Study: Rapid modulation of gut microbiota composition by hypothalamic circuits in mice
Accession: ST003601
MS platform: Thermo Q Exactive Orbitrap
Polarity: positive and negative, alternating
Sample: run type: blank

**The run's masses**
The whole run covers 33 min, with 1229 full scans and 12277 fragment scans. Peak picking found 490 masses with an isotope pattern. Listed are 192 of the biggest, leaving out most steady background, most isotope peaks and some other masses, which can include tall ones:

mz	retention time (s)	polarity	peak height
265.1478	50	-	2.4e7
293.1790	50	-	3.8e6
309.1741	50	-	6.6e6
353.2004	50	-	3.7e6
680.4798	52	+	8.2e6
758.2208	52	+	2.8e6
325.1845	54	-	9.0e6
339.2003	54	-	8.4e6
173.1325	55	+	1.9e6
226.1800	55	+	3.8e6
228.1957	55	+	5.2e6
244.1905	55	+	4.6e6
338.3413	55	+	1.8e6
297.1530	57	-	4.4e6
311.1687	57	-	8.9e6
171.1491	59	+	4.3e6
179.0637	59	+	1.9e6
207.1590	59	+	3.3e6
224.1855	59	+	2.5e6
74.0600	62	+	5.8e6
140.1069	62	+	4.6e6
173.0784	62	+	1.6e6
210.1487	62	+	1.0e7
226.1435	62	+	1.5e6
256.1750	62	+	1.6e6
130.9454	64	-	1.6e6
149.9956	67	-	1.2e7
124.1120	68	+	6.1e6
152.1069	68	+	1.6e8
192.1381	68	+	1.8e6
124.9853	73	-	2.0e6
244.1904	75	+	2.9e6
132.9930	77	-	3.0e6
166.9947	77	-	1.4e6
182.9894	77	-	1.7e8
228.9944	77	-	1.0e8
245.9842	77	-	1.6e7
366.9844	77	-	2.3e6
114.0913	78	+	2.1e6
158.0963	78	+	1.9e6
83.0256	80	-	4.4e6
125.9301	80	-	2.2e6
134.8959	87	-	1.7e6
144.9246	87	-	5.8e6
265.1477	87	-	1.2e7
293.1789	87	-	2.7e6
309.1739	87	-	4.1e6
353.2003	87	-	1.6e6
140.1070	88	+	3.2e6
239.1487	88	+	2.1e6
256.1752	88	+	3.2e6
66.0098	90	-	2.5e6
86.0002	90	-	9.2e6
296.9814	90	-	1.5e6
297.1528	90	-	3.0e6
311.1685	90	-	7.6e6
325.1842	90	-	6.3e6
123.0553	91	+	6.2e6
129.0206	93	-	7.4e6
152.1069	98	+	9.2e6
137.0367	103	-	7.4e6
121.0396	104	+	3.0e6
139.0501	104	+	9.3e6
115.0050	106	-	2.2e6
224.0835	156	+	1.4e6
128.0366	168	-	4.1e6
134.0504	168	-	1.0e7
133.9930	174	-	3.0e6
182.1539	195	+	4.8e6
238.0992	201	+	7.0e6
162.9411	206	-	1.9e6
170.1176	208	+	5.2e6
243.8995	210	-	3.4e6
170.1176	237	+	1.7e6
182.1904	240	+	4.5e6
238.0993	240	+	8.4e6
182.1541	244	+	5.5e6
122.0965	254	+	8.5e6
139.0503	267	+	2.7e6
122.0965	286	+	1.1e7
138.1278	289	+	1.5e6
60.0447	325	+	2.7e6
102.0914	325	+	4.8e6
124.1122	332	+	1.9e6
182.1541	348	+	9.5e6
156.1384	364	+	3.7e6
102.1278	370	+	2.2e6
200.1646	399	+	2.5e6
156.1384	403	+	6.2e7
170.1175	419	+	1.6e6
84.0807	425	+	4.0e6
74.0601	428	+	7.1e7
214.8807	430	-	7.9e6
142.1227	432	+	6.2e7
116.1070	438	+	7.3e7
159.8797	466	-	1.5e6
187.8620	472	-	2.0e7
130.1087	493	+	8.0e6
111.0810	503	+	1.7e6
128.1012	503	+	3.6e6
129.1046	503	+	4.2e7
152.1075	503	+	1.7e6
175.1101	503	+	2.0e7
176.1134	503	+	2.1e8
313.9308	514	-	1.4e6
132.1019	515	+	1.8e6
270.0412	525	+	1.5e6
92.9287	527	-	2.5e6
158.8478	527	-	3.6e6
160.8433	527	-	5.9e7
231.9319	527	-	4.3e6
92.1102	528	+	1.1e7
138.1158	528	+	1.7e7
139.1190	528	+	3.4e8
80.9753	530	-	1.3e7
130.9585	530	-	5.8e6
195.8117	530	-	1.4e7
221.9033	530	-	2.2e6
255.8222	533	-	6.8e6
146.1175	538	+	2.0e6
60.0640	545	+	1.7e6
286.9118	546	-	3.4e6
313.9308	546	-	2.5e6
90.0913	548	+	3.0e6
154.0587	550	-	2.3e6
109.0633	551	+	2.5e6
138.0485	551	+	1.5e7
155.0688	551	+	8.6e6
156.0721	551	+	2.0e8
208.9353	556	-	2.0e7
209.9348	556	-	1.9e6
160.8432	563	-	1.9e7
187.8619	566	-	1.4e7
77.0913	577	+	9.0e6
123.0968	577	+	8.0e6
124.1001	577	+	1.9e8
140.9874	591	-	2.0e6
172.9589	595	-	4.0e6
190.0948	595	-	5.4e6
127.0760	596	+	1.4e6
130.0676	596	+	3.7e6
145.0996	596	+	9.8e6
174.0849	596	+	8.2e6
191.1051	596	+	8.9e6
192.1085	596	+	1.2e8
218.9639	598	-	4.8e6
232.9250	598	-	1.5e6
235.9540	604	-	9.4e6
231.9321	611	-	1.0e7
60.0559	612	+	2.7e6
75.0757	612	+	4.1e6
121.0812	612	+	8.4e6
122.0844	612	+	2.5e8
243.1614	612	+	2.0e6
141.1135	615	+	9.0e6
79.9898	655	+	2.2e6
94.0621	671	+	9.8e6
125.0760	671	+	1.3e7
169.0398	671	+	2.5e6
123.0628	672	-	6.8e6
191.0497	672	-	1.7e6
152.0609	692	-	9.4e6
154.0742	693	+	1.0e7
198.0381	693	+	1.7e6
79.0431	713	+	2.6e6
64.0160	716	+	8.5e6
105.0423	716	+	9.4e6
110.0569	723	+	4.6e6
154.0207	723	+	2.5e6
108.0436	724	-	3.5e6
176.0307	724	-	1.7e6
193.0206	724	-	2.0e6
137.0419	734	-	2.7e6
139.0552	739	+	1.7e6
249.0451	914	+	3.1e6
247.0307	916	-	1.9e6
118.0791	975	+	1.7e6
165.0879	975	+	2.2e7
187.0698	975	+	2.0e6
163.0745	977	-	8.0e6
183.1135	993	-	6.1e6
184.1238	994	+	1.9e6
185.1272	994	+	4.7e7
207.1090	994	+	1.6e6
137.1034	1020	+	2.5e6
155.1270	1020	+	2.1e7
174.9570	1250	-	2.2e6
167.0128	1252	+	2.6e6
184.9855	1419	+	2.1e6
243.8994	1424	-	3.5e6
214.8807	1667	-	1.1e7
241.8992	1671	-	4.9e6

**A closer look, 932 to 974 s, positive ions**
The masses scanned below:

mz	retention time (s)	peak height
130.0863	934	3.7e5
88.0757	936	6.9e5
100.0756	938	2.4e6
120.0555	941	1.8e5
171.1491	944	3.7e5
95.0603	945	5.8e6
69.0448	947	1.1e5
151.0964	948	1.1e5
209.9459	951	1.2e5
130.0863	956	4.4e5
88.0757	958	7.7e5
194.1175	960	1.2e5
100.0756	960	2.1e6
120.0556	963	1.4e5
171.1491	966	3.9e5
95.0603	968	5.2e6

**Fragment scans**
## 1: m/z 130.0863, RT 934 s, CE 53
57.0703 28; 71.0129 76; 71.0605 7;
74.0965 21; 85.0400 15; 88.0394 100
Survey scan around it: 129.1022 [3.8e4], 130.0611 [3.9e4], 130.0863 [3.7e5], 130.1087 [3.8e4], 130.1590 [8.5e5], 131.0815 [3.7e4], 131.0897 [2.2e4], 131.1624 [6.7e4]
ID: Ion C6H12NO2+, likely [M+H]+ of C6H11NO2; structure open. Confidence 0.94.
Assigned peaks: 57.0703 C4H9+ (C2H3NO2 lost); 71.0129 C3H3O2+ (C3H9N lost); 74.0965 C4H12N+ (C2O2 lost); 88.0394 C3H6NO2+ (C3H6 lost)
Chance of each structure for C6H11NO2 [M+H]+: 0.09 CC(C)NC(=O)C=CO (in silico); 0.03 3-propoxyprop-2-enamide, CCCOC=CC(N)=O; 0.03 3-hydroxy-N-propylprop-2-enamide, CCCNC(=O)C=CO; 0.85 not listed

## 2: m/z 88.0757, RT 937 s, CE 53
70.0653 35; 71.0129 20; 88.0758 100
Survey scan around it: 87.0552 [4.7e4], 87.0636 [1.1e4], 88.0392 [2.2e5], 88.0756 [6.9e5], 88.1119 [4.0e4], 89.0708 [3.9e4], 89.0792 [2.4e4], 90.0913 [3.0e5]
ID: Ion C4H10NO+, likely [M+H]+ of C4H9NO; structure open. Confidence 0.93.
Assigned peaks: 70.0653 C4H8N+ (H2O lost); 88.0758 C4H10NO+ (precursor)
Chance of each structure for C4H9NO [M+H]+: 0.15 2-(1-Aziridinyl)ethanol, OCCN1CC1; 0.06 pyrrolidin-3-ol, OC1CCNC1; 0.06 Morpholine, C1COCCN1; 0.04 3-aminobutan-2-one, CC(=O)C(C)N; 0.69 not listed

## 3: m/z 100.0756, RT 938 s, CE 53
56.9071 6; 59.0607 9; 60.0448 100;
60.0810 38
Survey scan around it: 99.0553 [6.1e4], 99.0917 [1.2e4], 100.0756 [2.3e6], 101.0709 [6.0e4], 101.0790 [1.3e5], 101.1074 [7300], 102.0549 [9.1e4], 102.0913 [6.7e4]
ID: Composition C5H10NO+; not identified further. Confidence 1.00.
Assigned peaks: 60.0448 C2H6NO+ (C3H4 lost)

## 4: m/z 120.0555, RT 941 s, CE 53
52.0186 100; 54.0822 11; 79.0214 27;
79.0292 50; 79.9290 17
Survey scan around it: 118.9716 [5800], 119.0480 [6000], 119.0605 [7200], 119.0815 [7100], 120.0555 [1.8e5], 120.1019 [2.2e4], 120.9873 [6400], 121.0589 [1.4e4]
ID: Composition C6H6N3+; not identified further. Confidence 1.00.
Assigned peaks: 52.0186 C3H2N+ (C3H4N2 lost); 79.0292 C4H3N2+ (C2H3N lost)

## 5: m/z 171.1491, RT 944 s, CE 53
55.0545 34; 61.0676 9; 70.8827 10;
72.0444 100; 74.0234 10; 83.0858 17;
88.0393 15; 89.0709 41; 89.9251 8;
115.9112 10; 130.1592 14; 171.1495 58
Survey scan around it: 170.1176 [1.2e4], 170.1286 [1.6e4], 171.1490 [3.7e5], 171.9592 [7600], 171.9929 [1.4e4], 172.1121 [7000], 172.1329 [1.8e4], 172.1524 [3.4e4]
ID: Ion C9H19N2O+, likely [M+H]+ of C9H18N2O; structure open. Confidence 0.95.
Assigned peaks: 55.0545 C4H7+; 72.0444 C3H6NO+ (C6H13N lost); 83.0858 C6H11+ (C3H8N2O lost); 89.0709 C3H9N2O+ (C6H10 lost); 171.1495 C9H19N2O+ (precursor)
Chance of each structure for C9H18N2O [M+H]+: 0.25 3-Cyclohexyl-1,1-dimethylurea, CN(C)C(=O)NC1CCCCC1; 0.75 not listed

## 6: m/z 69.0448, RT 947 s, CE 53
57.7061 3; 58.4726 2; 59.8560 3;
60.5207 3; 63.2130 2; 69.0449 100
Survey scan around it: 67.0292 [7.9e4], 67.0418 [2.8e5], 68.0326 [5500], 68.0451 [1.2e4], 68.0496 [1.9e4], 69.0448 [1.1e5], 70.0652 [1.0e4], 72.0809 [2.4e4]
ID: Best ion formula, uncertain: C3H5N2+. May be an in-source fragment.

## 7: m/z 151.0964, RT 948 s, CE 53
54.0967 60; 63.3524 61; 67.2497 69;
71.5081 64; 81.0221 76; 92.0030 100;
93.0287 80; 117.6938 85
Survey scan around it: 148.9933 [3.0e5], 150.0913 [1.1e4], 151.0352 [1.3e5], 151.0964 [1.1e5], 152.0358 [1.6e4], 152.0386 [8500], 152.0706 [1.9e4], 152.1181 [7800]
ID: Best ion formula, uncertain: C6H15O4+. Much of the strong signal is not assigned to this ion. The spectrum may be mixed.

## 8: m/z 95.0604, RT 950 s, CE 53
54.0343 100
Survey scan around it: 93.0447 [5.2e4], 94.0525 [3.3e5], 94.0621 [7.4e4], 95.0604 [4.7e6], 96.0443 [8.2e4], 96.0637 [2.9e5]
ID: Composition C5H7N2+; not identified further. Confidence 1.00.
Assigned peaks: 54.0343 C3H4N+ (C2H3N lost)

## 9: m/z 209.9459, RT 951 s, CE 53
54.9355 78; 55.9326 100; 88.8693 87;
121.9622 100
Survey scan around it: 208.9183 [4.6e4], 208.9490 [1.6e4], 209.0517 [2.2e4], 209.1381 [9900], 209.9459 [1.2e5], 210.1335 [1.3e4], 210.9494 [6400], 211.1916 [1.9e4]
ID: Likely inorganic or metal-containing ion. Confidence 0.65.

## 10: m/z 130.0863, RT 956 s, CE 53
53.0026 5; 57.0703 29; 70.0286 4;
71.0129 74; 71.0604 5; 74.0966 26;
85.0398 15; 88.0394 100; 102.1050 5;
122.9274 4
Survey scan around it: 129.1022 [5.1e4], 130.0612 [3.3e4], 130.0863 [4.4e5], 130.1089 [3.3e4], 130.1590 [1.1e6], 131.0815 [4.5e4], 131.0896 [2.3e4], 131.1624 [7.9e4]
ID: Ion C6H12NO2+, likely [M+H]+ of C6H11NO2; structure open. Confidence 0.94.
Assigned peaks: 53.0026 C3HO+; 57.0703 C4H9+ (C2H3NO2 lost); 70.0286 C3H4NO+ (C3H8O lost); 71.0129 C3H3O2+ (C3H9N lost); 74.0966 C4H12N+ (C2O2 lost); 88.0394 C3H6NO2+ (C3H6 lost)
Chance of each structure for C6H11NO2 [M+H]+: 0.09 CC(C)NC(=O)C=CO (in silico); 0.03 3-propoxyprop-2-enamide, CCCOC=CC(N)=O; 0.03 3-hydroxy-N-propylprop-2-enamide, CCCNC(=O)C=CO; 0.85 not listed

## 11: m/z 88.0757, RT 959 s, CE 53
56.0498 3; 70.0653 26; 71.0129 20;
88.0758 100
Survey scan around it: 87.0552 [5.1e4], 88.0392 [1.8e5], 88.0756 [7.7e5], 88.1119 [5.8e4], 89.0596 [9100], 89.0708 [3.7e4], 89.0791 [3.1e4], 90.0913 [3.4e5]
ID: Ion C4H10NO+, likely [M+H]+ of C4H9NO; structure open. Confidence 0.96.
Assigned peaks: 56.0498 C3H6N+ (CH4O lost); 70.0653 C4H8N+ (H2O lost); 88.0758 C4H10NO+ (precursor)
Chance of each structure for C4H9NO [M+H]+: 0.29 2-(1-Aziridinyl)ethanol, OCCN1CC1; 0.09 Morpholine, C1COCCN1; 0.08 N-butan-2-ylidenehydroxylamine, CCC(C)=NO; 0.08 butanal oxime, CCCC=NO; 0.46 not listed

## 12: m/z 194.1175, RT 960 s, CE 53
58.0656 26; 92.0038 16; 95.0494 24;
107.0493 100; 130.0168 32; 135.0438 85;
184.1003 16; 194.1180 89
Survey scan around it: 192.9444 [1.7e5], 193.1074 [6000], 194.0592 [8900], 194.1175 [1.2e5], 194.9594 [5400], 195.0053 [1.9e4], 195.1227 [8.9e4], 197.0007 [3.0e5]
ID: Precursor loses C3H9N to 135.0438. No confident formula. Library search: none.

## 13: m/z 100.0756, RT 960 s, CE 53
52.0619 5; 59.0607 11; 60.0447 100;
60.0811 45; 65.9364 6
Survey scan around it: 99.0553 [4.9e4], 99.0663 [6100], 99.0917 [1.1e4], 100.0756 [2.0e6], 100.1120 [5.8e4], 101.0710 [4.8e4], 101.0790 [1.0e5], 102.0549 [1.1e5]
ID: Composition C5H10NO+; not identified further. Confidence 1.00.
Assigned peaks: 60.0447 C2H6NO+ (C3H4 lost)

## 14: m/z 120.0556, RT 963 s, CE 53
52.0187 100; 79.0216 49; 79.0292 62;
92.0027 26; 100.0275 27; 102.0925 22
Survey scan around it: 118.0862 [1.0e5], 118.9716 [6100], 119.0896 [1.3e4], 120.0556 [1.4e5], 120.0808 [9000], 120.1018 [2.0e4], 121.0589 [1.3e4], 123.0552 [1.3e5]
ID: Composition C6H6N3+; not identified further. Confidence 0.98.
Assigned peaks: 52.0187 C3H2N+ (C3H4N2 lost); 79.0292 C4H3N2+ (C2H3N lost)

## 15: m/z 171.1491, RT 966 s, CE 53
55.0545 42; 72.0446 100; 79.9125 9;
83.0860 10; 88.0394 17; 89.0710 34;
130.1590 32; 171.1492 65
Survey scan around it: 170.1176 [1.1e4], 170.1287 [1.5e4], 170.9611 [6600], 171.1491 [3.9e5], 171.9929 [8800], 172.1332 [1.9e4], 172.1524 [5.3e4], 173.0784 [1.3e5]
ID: Ion C9H19N2O+, likely [M+H]+ of C9H18N2O; structure open. Confidence 0.92.
Assigned peaks: 55.0545 C4H7+; 72.0446 C3H6NO+ (C6H13N lost); 83.0860 C6H11+ (C3H8N2O lost); 89.0710 C3H9N2O+ (C6H10 lost); 171.1492 C9H19N2O+ (precursor)
Chance of each structure for C9H18N2O [M+H]+: 0.44 3-Cyclohexyl-1,1-dimethylurea, CN(C)C(=O)NC1CCCCC1; 0.56 not listed

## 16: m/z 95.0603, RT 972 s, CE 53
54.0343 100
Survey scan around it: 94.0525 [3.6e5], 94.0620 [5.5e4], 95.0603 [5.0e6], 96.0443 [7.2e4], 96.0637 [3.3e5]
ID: Composition C5H7N2+; not identified further. Confidence 1.00.
Assigned peaks: 54.0343 C3H4N+ (C2H3N lost)

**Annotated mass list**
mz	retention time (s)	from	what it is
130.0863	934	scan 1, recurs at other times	probably C6H11NO2 [M+H]+ (perhaps background, or a peak's tail)
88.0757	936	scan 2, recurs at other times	probably C4H9NO [M+H]+ (perhaps background, or a peak's tail)
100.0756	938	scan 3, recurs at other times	C5H10NO+ (perhaps background, or a peak's tail)
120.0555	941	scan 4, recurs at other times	C6H6N3+ (perhaps background, or a peak's tail)
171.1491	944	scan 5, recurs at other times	probably C9H18N2O [M+H]+ (perhaps background, or a peak's tail)
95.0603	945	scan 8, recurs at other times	C5H7N2+ (perhaps background, or a peak's tail)
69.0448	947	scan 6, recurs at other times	tentatively C3H5N2+ (perhaps background, or a peak's tail)
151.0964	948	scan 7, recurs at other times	tentatively C6H15O4+ (the spectrum may be mixed) (perhaps background, or a peak's tail)
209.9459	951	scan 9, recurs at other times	probably an inorganic or metal-containing ion (perhaps background, or a peak's tail)
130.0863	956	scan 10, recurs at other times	probably C6H11NO2 [M+H]+ (perhaps background, or a peak's tail)
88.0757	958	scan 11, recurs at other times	probably C4H9NO [M+H]+ (perhaps background, or a peak's tail)
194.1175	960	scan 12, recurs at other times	unknown (perhaps background, or a peak's tail)
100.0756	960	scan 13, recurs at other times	C5H10NO+ (perhaps background, or a peak's tail)
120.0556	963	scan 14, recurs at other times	C6H6N3+ (perhaps background, or a peak's tail)
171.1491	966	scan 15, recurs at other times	probably C9H18N2O [M+H]+ (perhaps background, or a peak's tail)
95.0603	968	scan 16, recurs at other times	C5H7N2+ (perhaps background, or a peak's tail)